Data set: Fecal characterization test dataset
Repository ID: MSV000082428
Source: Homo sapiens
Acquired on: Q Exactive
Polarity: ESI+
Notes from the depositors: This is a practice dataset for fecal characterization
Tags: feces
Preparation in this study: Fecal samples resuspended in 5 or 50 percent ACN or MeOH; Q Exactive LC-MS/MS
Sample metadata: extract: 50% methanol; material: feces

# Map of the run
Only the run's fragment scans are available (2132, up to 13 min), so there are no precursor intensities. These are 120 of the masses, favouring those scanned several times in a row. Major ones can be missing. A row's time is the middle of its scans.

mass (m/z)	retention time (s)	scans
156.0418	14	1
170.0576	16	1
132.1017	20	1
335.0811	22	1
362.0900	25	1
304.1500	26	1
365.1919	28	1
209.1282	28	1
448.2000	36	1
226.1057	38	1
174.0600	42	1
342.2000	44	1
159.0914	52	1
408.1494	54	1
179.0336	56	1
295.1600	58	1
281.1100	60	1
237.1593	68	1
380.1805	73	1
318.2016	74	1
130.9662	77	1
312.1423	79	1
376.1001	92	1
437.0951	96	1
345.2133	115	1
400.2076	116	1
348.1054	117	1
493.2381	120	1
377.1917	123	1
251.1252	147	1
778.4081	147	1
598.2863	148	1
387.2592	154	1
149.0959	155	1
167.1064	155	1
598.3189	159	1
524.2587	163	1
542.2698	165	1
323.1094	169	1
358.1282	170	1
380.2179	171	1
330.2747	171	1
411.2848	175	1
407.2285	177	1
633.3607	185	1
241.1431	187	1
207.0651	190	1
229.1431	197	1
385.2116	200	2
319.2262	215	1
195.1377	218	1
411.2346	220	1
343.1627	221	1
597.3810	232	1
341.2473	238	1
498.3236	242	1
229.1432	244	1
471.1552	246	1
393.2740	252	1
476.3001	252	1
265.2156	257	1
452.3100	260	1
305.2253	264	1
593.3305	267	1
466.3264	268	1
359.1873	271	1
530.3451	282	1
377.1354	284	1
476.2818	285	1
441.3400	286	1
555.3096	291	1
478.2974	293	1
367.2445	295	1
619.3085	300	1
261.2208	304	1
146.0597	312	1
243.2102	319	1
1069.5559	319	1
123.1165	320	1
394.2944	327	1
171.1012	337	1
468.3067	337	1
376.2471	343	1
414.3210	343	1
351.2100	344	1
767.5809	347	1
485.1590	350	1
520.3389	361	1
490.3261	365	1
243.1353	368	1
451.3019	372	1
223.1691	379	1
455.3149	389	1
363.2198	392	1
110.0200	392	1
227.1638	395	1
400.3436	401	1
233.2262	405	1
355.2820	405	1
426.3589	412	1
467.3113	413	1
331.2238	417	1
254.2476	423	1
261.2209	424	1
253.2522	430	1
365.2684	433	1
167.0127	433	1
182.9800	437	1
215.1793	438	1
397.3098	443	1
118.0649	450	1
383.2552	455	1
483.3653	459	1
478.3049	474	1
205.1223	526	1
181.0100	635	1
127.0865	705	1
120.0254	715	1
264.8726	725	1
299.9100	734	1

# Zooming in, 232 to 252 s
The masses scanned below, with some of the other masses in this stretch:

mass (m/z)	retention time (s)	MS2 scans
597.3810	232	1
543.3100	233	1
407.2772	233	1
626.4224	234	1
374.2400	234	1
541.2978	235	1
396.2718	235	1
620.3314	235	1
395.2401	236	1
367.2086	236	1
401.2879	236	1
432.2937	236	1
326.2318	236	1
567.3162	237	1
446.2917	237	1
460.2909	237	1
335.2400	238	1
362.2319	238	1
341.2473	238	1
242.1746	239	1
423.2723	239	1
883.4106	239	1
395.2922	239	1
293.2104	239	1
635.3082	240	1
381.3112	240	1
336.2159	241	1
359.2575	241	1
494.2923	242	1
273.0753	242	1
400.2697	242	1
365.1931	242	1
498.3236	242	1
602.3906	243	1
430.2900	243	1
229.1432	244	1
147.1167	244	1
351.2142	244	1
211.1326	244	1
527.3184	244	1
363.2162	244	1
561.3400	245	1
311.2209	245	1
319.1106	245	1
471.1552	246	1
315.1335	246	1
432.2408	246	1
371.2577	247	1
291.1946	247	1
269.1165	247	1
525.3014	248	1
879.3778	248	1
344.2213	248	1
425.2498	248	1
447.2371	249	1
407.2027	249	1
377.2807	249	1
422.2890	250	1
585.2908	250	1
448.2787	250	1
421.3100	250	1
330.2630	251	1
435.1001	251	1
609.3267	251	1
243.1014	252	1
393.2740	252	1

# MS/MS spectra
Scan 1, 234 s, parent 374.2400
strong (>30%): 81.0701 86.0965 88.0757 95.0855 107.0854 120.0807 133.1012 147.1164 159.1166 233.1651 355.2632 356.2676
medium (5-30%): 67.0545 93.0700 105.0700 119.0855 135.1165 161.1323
By mass alone: 161.1323 C12H17+, 159.1166 C12H15+, 147.1164 C11H15+, 135.1165 C10H15+, 133.1012 C10H13+, 120.0807 C8H10N+, 119.0855 C9H11+, 107.0854 C8H11+, 105.0700 C8H9+, 95.0855 C7H11+, 93.0700 C7H9+, 88.0757 C4H10NO+, 86.0965 C5H12N+, 81.0701 C6H9+, 67.0545 C5H7+. Often a marker: 120.0807 (phenylalanine immonium), 86.0965 (leucine or isoleucine immonium); isomers are possible. No formula scored well. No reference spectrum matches.

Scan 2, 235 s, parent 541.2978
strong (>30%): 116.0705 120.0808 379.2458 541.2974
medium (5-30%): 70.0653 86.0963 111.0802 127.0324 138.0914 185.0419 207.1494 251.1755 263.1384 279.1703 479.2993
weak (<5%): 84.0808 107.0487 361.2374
Mass differences fit C6H10O5 to 379.2458. By mass alone: 138.0914 C8H12NO+, 120.0808 C8H10N+, 116.0705 C5H10NO2+, 111.0802 C7H11O+, 86.0963 C5H12N+, 84.0808 C5H10N+, 70.0653 C4H8N+. Often a marker: 120.0808 (phenylalanine immonium), 86.0963 (leucine or isoleucine immonium), 70.0653 (proline immonium); isomers are possible. No formula scored well. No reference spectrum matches.

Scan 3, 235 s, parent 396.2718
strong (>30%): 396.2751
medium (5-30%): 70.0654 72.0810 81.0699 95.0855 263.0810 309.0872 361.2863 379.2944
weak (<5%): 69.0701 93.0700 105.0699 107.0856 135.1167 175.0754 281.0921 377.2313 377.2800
Ion formula probably C22H38NO5+.
Peaks: 69.0701: C5H9+; 70.0654: C4H8N+; 72.0810: C4H10N+; 81.0699: C6H9+; 93.0700: C7H9+; 95.0855: C7H11+; 105.0699: C8H9+; 107.0856: C8H11+; 135.1167: C10H15+; 175.0754: C11H11O2+; 396.2751: C22H38NO5+ precursor

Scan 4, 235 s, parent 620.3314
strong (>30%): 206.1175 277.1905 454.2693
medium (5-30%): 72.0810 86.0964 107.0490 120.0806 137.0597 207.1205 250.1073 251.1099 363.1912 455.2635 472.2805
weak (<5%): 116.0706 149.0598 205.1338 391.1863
By mass alone: 120.0806 C8H10N+, 107.0490 C7H7O+, 86.0964 C5H12N+, 72.0810 C4H10N+. Often a marker: 86.0964 (leucine or isoleucine immonium); isomers are possible. Tentative formulas, best first: C33H47N3NaO7+, score 0.19. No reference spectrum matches.

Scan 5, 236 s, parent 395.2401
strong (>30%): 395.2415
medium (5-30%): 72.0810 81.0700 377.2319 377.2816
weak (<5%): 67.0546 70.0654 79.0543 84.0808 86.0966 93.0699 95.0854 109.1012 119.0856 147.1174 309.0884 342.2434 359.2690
By mass alone: 147.1174 C11H15+, 119.0856 C9H11+, 109.1012 C8H13+, 95.0854 C7H11+, 93.0699 C7H9+, 86.0966 C5H12N+, 84.0808 C5H10N+, 81.0700 C6H9+, 79.0543 C6H7+, 72.0810 C4H10N+, 70.0654 C4H8N+, 67.0546 C5H7+. Often a marker: 86.0966 (leucine or isoleucine immonium), 84.0808 (lysine or pipecolate immonium), 70.0654 (proline immonium); isomers are possible. No formula scored well. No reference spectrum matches.

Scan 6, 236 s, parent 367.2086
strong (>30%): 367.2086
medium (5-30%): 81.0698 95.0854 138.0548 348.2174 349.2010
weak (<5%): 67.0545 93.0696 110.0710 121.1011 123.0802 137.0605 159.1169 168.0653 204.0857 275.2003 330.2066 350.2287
By mass alone: 159.1169 C12H15+, 138.0548 C7H8NO2+, 123.0802 C8H11O+, 121.1011 C9H13+, 110.0710 C5H8N3+, 95.0854 C7H11+, 93.0696 C7H9+, 81.0698 C6H9+, 67.0545 C5H7+. Often a marker: 110.0710 (histidine immonium); isomers are possible. No formula scored well. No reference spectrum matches.

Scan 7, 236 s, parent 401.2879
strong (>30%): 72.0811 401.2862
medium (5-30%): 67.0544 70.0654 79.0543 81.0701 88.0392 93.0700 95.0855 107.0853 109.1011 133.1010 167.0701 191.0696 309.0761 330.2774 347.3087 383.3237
By mass alone: 133.1010 C10H13+, 109.1011 C8H13+, 107.0853 C8H11+, 95.0855 C7H11+, 93.0700 C7H9+, 88.0392 C3H6NO2+, 81.0701 C6H9+, 79.0543 C6H7+, 72.0811 C4H10N+, 70.0654 C4H8N+, 67.0544 C5H7+. Often a marker: 70.0654 (proline immonium); isomers are possible. No formula scored well. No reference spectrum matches.

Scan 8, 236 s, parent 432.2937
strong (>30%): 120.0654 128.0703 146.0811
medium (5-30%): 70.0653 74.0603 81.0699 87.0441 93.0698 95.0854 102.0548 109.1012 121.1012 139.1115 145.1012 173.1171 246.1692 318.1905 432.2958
By mass alone: 173.1171 C9H17O3+, 146.0811 C6H12NO3+, 145.1012 C11H13+, 139.1115 C9H15O+, 128.0703 C6H10NO2+, 121.1012 C9H13+, 120.0654 C4H10NO3+, 109.1012 C8H13+, 102.0548 C4H8NO2+, 95.0854 C7H11+, 93.0698 C7H9+, 87.0441 C4H7O2+, 81.0699 C6H9+, 74.0603 C3H8NO+, 70.0653 C4H8N+. Tentative formulas, best first: C22H42NO7+, score 0.43. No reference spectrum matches.

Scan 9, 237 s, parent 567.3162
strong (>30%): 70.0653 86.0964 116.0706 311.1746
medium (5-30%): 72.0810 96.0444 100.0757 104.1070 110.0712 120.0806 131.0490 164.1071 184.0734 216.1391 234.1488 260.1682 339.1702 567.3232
By mass alone: 164.1071 C10H14NO+, 120.0806 C8H10N+, 116.0706 C5H10NO2+, 110.0712 C5H8N3+, 104.1070 C5H14NO+, 100.0757 C5H10NO+, 96.0444 C5H6NO+, 86.0964 C5H12N+, 72.0810 C4H10N+, 70.0653 C4H8N+. Often a marker: 110.0712 (histidine immonium), 70.0653 (proline immonium); isomers are possible. Tentative formulas, best first: C31H43N4O6+, score 0.13. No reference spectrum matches.

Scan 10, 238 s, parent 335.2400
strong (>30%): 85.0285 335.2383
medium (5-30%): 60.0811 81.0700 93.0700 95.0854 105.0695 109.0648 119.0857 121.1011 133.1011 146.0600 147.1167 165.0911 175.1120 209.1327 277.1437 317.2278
By mass alone: 147.1167 C11H15+, 133.1011 C10H13+, 121.1011 C9H13+, 119.0857 C9H11+, 109.0648 C7H9O+, 105.0695 C8H9+, 95.0854 C7H11+, 93.0700 C7H9+, 85.0285 C4H5O2+, 81.0700 C6H9+, 60.0811 C3H10N+. Often a marker: 85.0285 (the acylcarnitine marker); isomers are possible. No formula scored well. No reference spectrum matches.

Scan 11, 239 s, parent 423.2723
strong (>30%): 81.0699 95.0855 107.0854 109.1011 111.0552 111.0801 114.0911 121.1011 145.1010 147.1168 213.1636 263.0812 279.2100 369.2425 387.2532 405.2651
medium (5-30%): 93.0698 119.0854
Ion formula probably C24H39O6+. This ion alone may not settle the call.
Peaks: 81.0699: C6H9+; 93.0698: C7H9+; 95.0855: C7H11+; 107.0854: C8H11+; 109.1011: C8H13+; 111.0801: C7H11O+; 119.0854: C9H11+; 121.1011: C9H13+; 145.1010: C11H13+; 147.1168: C11H15+; 213.1636: C16H21+; 279.2100: C21H27+; 369.2425: C24H33O3+ loss of 3 H2O; 387.2532: C24H35O4+ loss of 2 H2O

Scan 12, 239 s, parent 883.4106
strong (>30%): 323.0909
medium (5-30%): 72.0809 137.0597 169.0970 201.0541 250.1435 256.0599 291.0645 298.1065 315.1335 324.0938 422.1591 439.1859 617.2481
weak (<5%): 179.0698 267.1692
By mass alone: 169.0970 C8H13N2O2+, 72.0809 C4H10N+. No formula scored well. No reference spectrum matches.

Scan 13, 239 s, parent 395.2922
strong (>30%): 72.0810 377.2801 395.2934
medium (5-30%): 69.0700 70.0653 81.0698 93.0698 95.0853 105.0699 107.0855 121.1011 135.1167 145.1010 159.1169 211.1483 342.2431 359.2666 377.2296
By mass alone: 159.1169 C12H15+, 145.1010 C11H13+, 135.1167 C10H15+, 121.1011 C9H13+, 107.0855 C8H11+, 105.0699 C8H9+, 95.0853 C7H11+, 93.0698 C7H9+, 81.0698 C6H9+, 72.0810 C4H10N+, 70.0653 C4H8N+, 69.0700 C5H9+. Often a marker: 70.0653 (proline immonium); isomers are possible. No formula scored well. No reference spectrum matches.

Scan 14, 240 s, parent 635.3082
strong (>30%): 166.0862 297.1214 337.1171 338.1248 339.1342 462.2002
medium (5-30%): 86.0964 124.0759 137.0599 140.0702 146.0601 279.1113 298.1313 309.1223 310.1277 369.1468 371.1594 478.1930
Likely formula C34H42N4O8 ([M+H]+, ion C34H43N4O8+). Class: Tetrapyrroles and derivatives.
Peaks: 86.0964: C5H12N+; 124.0759: C7H10NO+; 137.0599: C8H9O2+; 140.0702: C7H10NO2+; 146.0601: C9H8NO+; 166.0862: C9H12NO2+; 297.1214: C14H19NO6+•; 298.1313: C17H18N2O3+•; 309.1223: C18H17N2O3+; 337.1171: C19H17N2O4+; 338.1248: C19H18N2O4+•; 339.1342: C19H19N2O4+; 371.1594: C20H23N2O5+; 462.2002: C23H30N2O8+•
Possible structures for C34H42N4O8 [M+H]+ (probability): CCC1=C(C)C(Cc2[nH]c(C3c4[nH]c(CC5NC(=O)C(C)=C5CCO)c(C)c4C(=O)C3C(=O)OC)c(CCC(=O)O)c2C)NC1=O (in silico) (12%); other (88%)

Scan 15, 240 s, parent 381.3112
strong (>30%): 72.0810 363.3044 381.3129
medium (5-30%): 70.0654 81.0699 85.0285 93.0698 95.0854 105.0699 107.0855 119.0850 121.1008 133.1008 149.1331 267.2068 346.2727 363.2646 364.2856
Ion formula probably C22H41N2O3+.
Peaks: 70.0654: C4H8N+; 72.0810: C4H10N+; 81.0699: C6H9+; 85.0285: C4H5O2+; 93.0698: C7H9+; 95.0854: C7H11+; 105.0699: C8H9+; 107.0855: C8H11+; 119.0850: C9H11+; 121.1008: C9H13+; 133.1008: C10H13+; 149.1331: C11H17+; 267.2068: C15H27N2O2+ loss of C7H14O; 346.2727: C22H36NO2+ loss of H2O + NH3; 364.2856: C22H38NO3+ loss of NH3; 381.3129: C22H41N2O3+ precursor

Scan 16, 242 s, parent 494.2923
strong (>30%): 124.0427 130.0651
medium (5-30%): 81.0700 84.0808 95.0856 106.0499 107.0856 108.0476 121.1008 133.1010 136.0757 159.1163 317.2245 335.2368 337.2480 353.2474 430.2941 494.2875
Ion formula probably C27H44NO5S+. A better scan would help confirm this.
Peaks: 81.0700: C6H9+; 84.0808: C5H10N+; 95.0856: C7H11+; 106.0499: C3H8NO3+; 107.0856: C8H11+; 108.0476: C3H10NOS+; 121.1008: C9H13+; 124.0427: C3H10NO2S+; 130.0651: C9H8N+; 133.1010: C10H13+; 136.0757: C8H10NO+; 159.1163: C12H15+; 335.2368: C24H31O+; 353.2474: C24H33O2+; 430.2941: C26H40NO4+ loss of CH4OS; 494.2875: C27H44NO5S+ precursor
Possible structures for C27H43NO5S [M+H]+ (probability): CC(CCC(=O)NCCS(C)=O)C1CCC2C3C(=O)CC4CC(O)CCC4(C)C3CC(=O)C12C (in silico) (10%); other (90%)

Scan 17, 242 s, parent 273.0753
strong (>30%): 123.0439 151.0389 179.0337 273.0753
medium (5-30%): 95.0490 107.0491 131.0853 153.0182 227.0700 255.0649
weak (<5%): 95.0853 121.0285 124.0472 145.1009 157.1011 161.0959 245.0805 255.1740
[M+H]+ of C15H12O5; best candidate, uncertain: BIDD:ER0071, O=C1c2c(O)cc(O)cc2OCC1c1ccc(O)cc1. Class: Isoflavonoids.
Peaks: 95.0490: C6H7O+ loss of C9H6O4; 107.0491: C7H7O+ loss of C8H6O4; 123.0439: C7H7O2+ loss of C8H6O3; 151.0389: C8H7O3+ loss of C7H6O2; 153.0182: C7H5O4+ loss of C8H8O; 179.0337: C9H7O4+ loss of C6H6O; 227.0700: C14H11O3+ loss of CH2O2; 245.0805: C14H13O4+ loss of CO; 255.0649: C15H11O4+ loss of H2O; 273.0753: C15H13O5+ precursor
Possible structures for C15H12O5 [M+H]+ (probability): BIDD:ER0071, O=C1c2c(O)cc(O)cc2OCC1c1ccc(O)cc1 (51%); 6-Hydroxydihydrodaidzein, O=C1c2cc(O)c(O)cc2OCC1c1ccc(O)cc1 (18%); 8-Hydroxydihydrodaidzein, O=C1c2ccc(O)c(O)c2OCC1c1ccc(O)cc1 (5%); 7,8-dihydroxy-3-(4-hydroxyphenyl)-3,4-dihydrochromen-2-one, O=C1Oc2c(ccc(O)c2O)CC1c1ccc(O)cc1 (4%); other (22%)

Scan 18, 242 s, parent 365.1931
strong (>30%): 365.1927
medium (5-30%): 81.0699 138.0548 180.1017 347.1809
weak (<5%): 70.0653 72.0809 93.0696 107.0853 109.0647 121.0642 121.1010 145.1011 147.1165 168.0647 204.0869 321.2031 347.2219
Mass differences fit CO2 to 321.2031. By mass alone: 147.1165 C11H15+, 145.1011 C11H13+, 138.0548 C7H8NO2+, 121.1010 C9H13+, 109.0647 C7H9O+, 107.0853 C8H11+, 93.0696 C7H9+, 81.0699 C6H9+, 72.0809 C4H10N+, 70.0653 C4H8N+. Often a marker: 70.0653 (proline immonium); isomers are possible. Tentative formulas, best first: C16H33N2O3S2+, score 0.38. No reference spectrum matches.

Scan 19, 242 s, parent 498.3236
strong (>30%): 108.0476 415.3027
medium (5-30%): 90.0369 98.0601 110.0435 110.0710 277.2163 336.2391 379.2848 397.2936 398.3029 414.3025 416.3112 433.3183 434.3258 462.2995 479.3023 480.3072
Likely formula C27H47NO5S ([M+H]+, ion C27H48NO5S+). Class: Steroids and steroid derivatives.
Peaks: 90.0369: C3H8NS+; 98.0601: C5H8NO+; 108.0476: C3H10NOS+; 277.2163: C18H29O2+; 379.2848: C23H39O4+ loss of C4H9NOS; 397.2936: C23H41O5+ loss of C4H7NS; 414.3025: C23H44NO3S+ loss of C4H4O2; 434.3258: C26H44NO4+ loss of CH4OS
Possible structures for C27H47NO5S [M+H]+ (probability): CC(CCC(=O)NCCS(C)=O)C1CCC2C3C(O)CC4CC(O)CCC4(C)C3CC(O)C12C (20%); CC(CCC(=O)NCCS(C)=O)C1CCC2C3C(O)C(O)C4CC(O)CCC4(C)C3CCC12C (in silico) (10%); other (70%)

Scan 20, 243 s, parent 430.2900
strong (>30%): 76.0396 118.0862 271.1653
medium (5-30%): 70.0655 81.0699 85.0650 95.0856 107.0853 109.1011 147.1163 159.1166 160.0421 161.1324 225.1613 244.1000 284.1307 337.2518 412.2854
By mass alone: 161.1324 C12H17+, 159.1166 C12H15+, 147.1163 C11H15+, 118.0862 C5H12NO2+, 109.1011 C8H13+, 107.0853 C8H11+, 95.0856 C7H11+, 85.0650 C5H9O+, 81.0699 C6H9+, 76.0396 C2H6NO2+, 70.0655 C4H8N+. Tentative formulas, best first: C21H40N3O6+, score 0.11. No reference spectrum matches.

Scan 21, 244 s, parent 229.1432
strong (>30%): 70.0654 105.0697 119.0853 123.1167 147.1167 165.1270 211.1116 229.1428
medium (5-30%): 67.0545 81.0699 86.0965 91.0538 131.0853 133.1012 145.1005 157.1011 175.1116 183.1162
Mass differences fit 3 H2O to 175.1116, CH2O2 + H2O to 165.1270. By mass alone: 123.1167 C9H15+, 86.0965 C5H12N+, 81.0699 C6H9+, 70.0654 C4H8N+, 67.0545 C5H7+. Often a marker: 86.0965 (leucine or isoleucine immonium), 70.0654 (proline immonium); isomers are possible. No formula scored well. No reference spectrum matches.

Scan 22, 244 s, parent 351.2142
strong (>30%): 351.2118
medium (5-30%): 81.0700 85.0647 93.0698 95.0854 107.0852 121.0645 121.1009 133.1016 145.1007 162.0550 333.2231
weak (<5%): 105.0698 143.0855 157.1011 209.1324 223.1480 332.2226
By mass alone: 157.1011 C12H13+, 145.1007 C11H13+, 143.0855 C11H11+, 133.1016 C10H13+, 121.1009 C9H13+, 121.0645 C8H9O+, 107.0852 C8H11+, 105.0698 C8H9+, 95.0854 C7H11+, 93.0698 C7H9+, 85.0647 C5H9O+, 81.0700 C6H9+. No formula scored well. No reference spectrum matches.

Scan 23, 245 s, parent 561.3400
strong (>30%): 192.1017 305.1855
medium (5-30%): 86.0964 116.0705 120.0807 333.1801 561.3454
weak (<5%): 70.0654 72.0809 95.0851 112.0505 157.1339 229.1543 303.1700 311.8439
By mass alone: 120.0807 C8H10N+, 116.0705 C5H10NO2+, 86.0964 C5H12N+. Often a marker: 86.0964 (leucine or isoleucine immonium); isomers are possible. No formula scored well. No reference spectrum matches.

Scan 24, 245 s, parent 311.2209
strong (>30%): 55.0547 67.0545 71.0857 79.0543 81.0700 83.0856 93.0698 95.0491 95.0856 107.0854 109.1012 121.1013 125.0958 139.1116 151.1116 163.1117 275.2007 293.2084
The ion is C18H31O4+.
Peaks: 55.0547: C4H7+; 67.0545: C5H7+; 71.0857: C5H11+; 79.0543: C6H7+; 81.0700: C6H9+; 83.0856: C6H11+; 93.0698: C7H9+; 95.0491: C6H7O+; 95.0856: C7H11+; 107.0854: C8H11+; 109.1012: C8H13+; 121.1013: C9H13+ loss of C9H18O4; 125.0958: C8H13O+ loss of C10H18O3; 139.1116: C9H15O+ loss of C9H16O3; 151.1116: C10H15O+ loss of C8H16O3; 163.1117: C11H15O+ loss of C7H16O3; 275.2007: C18H27O2+ loss of 2 H2O

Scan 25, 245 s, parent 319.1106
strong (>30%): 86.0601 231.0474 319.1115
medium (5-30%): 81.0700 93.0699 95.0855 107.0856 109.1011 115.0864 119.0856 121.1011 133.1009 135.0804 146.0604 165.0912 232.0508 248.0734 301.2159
Tentative formulas, best first: C16H19N2O3S+, score 0.81; C10H20N2NaO8+, score 0.09. If right, neutral C16H18N2O3S, [M+H]+. Under C16H19N2O3S+: fragment formulas: 248.0734 C13H14NO2S+, 231.0474 C13H11O2S+, 165.0912 C10H13O2+, 146.0604 C9H8NO+, 135.0804 C9H11O+, 133.1009 C10H13+, 121.1011 C9H13+, 119.0856 C9H11+, 115.0864 C5H11N2O+, 109.1011 C8H13+, 107.0856 C8H11+, 95.0855 C7H11+, 93.0699 C7H9+, 86.0601 C4H8NO+, 81.0700 C6H9+. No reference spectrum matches.

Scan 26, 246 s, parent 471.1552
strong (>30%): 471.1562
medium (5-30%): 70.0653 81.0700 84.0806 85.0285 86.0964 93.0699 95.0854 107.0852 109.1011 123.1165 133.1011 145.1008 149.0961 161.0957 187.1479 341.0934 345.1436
By mass alone: 149.0961 C10H13O+, 145.1008 C11H13+, 133.1011 C10H13+, 123.1165 C9H15+, 109.1011 C8H13+, 107.0852 C8H11+, 95.0854 C7H11+, 93.0699 C7H9+, 86.0964 C5H12N+, 85.0285 C4H5O2+, 84.0806 C5H10N+, 81.0700 C6H9+, 70.0653 C4H8N+. Often a marker: 86.0964 (leucine or isoleucine immonium), 84.0806 (lysine or pipecolate immonium), 70.0653 (proline immonium); isomers are possible. Tentative formulas, best first: C22H28N2NaO6S+, score 0.39; C27H23N2O6+, score 0.32. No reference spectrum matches.

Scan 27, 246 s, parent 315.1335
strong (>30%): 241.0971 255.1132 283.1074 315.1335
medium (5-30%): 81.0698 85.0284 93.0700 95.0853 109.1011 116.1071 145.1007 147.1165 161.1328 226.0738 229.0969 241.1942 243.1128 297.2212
Likely formula C17H18N2O4 ([M+H]+, ion C17H19N2O4+).
Peaks: 81.0698: C6H9+; 85.0284: C4H5O2+; 93.0700: C7H9+; 95.0853: C7H11+; 109.1011: C8H13+; 145.1007: C11H13+ loss of C6H6N2O4; 147.1165: C11H15+ loss of C6H4N2O4; 226.0738: C13H10N2O2+•; 229.0969: C13H13N2O2+ loss of C4H6O2; 241.0971: C14H13N2O2+ loss of C3H6O2; 243.1128: C14H15N2O2+ loss of C3H4O2; 255.1132: C15H15N2O2+ loss of C2H4O2; 283.1074: C16H15N2O3+ loss of CH4O; 315.1335: C17H19N2O4+ precursor

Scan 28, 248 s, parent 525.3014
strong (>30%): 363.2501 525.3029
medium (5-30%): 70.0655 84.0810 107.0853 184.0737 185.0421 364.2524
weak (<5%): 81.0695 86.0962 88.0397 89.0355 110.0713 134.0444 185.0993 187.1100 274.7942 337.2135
Mass differences fit C6H10O5 to 363.2501. By mass alone: 107.0853 C8H11+, 84.0810 C5H10N+, 70.0655 C4H8N+. No formula scored well. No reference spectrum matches.

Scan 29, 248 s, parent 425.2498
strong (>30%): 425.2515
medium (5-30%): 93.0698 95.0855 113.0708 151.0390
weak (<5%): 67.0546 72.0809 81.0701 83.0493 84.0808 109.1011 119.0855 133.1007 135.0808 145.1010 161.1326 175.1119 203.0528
By mass alone: 161.1326 C12H17+, 145.1010 C11H13+, 135.0808 C9H11O+, 133.1007 C10H13+, 119.0855 C9H11+, 113.0708 C5H9N2O+, 109.1011 C8H13+, 95.0855 C7H11+, 93.0698 C7H9+, 84.0808 C5H10N+, 83.0493 C5H7O+, 81.0701 C6H9+, 72.0809 C4H10N+, 67.0546 C5H7+. Often a marker: 84.0808 (lysine or pipecolate immonium); isomers are possible. Tentative formulas, best first: C19H33N6O5+, score 0.29. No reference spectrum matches.

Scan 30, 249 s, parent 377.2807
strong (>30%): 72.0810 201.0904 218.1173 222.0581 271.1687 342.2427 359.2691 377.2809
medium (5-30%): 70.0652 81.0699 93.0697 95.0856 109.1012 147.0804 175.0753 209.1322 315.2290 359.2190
Ion formula probably C22H37N2O3+. A better scan would help confirm this.
Peaks: 70.0652: C4H8N+; 72.0810: C4H10N+; 81.0699: C6H9+; 93.0697: C7H9+; 95.0856: C7H11+; 109.1012: C8H13+; 147.0804: C10H11O+; 175.0753: C11H11O2+; 201.0904: C13H13O2+; 218.1173: C13H16NO2+ loss of C9H21NO; 342.2427: C22H32NO2+ loss of H2O + NH3; 359.2691: C22H35N2O2+ loss of H2O; 377.2809: C22H37N2O3+ precursor

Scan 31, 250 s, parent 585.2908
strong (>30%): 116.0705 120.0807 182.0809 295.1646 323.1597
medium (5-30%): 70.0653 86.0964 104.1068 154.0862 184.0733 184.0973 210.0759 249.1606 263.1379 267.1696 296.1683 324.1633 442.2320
Likely formula C30H40N4O8 ([M+H]+, ion C30H41N4O8+).
Peaks: 70.0653: C4H8N+; 86.0964: C5H12N+; 104.1068: C5H14NO+; 116.0705: C5H10NO2+; 120.0807: C8H10N+; 154.0862: C8H12NO2+; 182.0809: C9H12NO3+; 184.0973: C9H14NO3+; 210.0759: C10H12NO4+; 249.1606: C14H21N2O2+; 263.1379: C14H19N2O3+; 267.1696: C14H23N2O3+; 295.1646: C15H23N2O4+; 323.1597: C16H23N2O5+; 442.2320: C24H32N3O5+ loss of C6H9NO3

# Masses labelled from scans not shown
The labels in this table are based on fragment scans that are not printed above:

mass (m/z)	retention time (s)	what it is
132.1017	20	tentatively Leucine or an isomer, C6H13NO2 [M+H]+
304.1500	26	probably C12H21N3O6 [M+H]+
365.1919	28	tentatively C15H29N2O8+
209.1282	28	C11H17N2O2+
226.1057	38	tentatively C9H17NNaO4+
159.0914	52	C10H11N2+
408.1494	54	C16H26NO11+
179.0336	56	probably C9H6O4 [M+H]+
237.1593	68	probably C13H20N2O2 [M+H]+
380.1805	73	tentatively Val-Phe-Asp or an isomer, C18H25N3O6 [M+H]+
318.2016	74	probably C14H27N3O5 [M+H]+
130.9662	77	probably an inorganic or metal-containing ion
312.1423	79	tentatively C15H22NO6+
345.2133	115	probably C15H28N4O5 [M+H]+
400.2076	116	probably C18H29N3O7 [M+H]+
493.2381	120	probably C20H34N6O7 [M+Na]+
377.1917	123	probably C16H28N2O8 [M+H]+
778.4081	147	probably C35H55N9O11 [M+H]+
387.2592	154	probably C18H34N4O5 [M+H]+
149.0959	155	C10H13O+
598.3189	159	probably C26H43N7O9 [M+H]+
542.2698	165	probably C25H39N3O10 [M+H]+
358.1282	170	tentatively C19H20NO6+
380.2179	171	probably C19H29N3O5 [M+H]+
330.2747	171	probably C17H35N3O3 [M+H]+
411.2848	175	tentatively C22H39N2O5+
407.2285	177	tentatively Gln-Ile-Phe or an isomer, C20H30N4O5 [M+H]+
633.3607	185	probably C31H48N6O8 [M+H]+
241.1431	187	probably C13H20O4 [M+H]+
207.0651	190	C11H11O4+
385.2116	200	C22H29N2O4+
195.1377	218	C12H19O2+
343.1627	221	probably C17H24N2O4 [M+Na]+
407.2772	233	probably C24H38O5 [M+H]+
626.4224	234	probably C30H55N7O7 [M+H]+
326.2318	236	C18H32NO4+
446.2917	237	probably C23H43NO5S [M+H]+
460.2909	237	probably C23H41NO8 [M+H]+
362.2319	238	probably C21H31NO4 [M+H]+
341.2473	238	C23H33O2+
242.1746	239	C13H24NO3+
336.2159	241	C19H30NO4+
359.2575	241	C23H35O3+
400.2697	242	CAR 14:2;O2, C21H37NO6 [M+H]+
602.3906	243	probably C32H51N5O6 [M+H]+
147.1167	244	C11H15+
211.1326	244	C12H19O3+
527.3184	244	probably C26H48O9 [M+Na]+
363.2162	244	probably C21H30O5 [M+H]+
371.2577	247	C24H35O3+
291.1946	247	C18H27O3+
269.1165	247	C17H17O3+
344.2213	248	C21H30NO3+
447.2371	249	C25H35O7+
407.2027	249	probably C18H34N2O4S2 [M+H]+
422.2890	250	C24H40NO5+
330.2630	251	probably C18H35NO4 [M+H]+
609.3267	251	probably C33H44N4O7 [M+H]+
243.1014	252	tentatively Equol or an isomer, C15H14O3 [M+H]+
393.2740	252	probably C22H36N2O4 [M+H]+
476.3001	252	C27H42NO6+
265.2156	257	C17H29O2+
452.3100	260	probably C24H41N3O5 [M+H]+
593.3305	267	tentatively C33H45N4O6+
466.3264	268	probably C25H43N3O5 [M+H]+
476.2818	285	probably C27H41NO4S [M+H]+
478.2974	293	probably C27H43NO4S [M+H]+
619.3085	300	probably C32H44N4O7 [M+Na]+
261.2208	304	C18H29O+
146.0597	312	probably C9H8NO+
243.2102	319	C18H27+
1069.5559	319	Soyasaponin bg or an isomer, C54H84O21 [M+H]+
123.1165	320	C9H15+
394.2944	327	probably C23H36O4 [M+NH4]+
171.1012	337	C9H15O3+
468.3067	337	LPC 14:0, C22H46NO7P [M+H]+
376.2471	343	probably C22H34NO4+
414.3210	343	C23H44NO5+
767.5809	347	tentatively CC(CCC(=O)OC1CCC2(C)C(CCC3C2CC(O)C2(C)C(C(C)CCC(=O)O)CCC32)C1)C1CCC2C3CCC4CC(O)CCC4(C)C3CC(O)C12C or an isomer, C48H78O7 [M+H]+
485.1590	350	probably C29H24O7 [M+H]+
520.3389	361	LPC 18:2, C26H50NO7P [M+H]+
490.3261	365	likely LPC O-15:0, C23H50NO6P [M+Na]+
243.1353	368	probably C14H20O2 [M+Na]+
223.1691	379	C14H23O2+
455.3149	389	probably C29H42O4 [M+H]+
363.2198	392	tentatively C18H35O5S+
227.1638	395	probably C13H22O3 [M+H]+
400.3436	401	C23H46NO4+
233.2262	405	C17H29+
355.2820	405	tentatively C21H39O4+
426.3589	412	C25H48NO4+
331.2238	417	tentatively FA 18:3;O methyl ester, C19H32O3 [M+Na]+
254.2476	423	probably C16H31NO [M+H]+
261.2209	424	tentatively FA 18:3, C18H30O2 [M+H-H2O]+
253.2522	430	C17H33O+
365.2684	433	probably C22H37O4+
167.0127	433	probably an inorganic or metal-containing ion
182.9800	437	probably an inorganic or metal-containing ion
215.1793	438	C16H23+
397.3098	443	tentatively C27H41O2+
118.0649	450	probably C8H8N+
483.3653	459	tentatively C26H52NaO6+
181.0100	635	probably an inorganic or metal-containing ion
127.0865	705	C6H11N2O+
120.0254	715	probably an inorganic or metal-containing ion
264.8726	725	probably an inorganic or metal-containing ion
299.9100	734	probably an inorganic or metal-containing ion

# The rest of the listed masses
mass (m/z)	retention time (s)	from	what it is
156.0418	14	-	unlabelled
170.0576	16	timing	probably [M+K]+ of the molecule that gives 132.1017 (tentatively Leucine or an isomer)
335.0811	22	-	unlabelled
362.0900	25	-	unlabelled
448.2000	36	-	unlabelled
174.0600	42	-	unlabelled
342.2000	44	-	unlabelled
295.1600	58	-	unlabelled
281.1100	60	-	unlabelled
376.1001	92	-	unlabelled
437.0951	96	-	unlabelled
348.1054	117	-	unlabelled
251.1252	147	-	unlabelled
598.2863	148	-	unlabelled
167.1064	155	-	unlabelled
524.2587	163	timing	probably [M+H-H2O]+ of the molecule that gives 542.2698 (C25H39N3O10)
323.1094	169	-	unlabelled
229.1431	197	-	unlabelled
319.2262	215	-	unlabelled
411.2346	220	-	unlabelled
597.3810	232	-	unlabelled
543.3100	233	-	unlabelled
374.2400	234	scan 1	unlabelled
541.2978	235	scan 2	unlabelled
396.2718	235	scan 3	tentatively C22H38NO5+
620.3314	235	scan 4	unlabelled
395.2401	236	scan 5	unlabelled
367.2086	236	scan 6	unlabelled
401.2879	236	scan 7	unlabelled
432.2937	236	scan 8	unlabelled
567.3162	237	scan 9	unlabelled
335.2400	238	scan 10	unlabelled
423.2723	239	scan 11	tentatively C24H39O6+
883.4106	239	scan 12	unlabelled
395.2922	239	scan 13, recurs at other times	unlabelled (perhaps background, or a peak's tail)
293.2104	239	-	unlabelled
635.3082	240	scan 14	probably C34H42N4O8 [M+H]+
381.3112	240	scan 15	tentatively C22H41N2O3+
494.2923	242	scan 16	tentatively C27H44NO5S+
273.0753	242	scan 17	tentatively BIDD:ER0071, C15H12O5 [M+H]+
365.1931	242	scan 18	unlabelled
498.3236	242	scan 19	probably C27H47NO5S [M+H]+
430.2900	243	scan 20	unlabelled
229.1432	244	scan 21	unlabelled
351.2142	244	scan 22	unlabelled
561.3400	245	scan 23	unlabelled
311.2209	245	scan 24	C18H31O4+
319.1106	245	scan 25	unlabelled
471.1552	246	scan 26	unlabelled
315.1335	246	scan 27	probably C17H18N2O4 [M+H]+
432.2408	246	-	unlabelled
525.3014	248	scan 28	unlabelled
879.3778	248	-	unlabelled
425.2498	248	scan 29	unlabelled
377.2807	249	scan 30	tentatively C22H37N2O3+
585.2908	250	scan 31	probably C30H40N4O8 [M+H]+
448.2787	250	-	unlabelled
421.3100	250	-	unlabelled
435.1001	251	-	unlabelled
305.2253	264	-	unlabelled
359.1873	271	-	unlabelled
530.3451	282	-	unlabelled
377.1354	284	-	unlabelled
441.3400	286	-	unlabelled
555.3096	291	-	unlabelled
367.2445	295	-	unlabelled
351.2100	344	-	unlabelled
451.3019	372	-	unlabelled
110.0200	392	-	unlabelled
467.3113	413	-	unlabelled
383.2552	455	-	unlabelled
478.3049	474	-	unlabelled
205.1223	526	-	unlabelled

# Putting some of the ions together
- At 20 s, 2 masses probably come from one molecule, tentatively Leucine or an isomer (C6H13NO2): 132.1017 [M+H]+ and 170.0576 [M+K]+.
- At 165 s, 2 masses probably come from one molecule, C25H39N3O10: 542.2698 [M+H]+ and 524.2587 [M+H-H2O]+.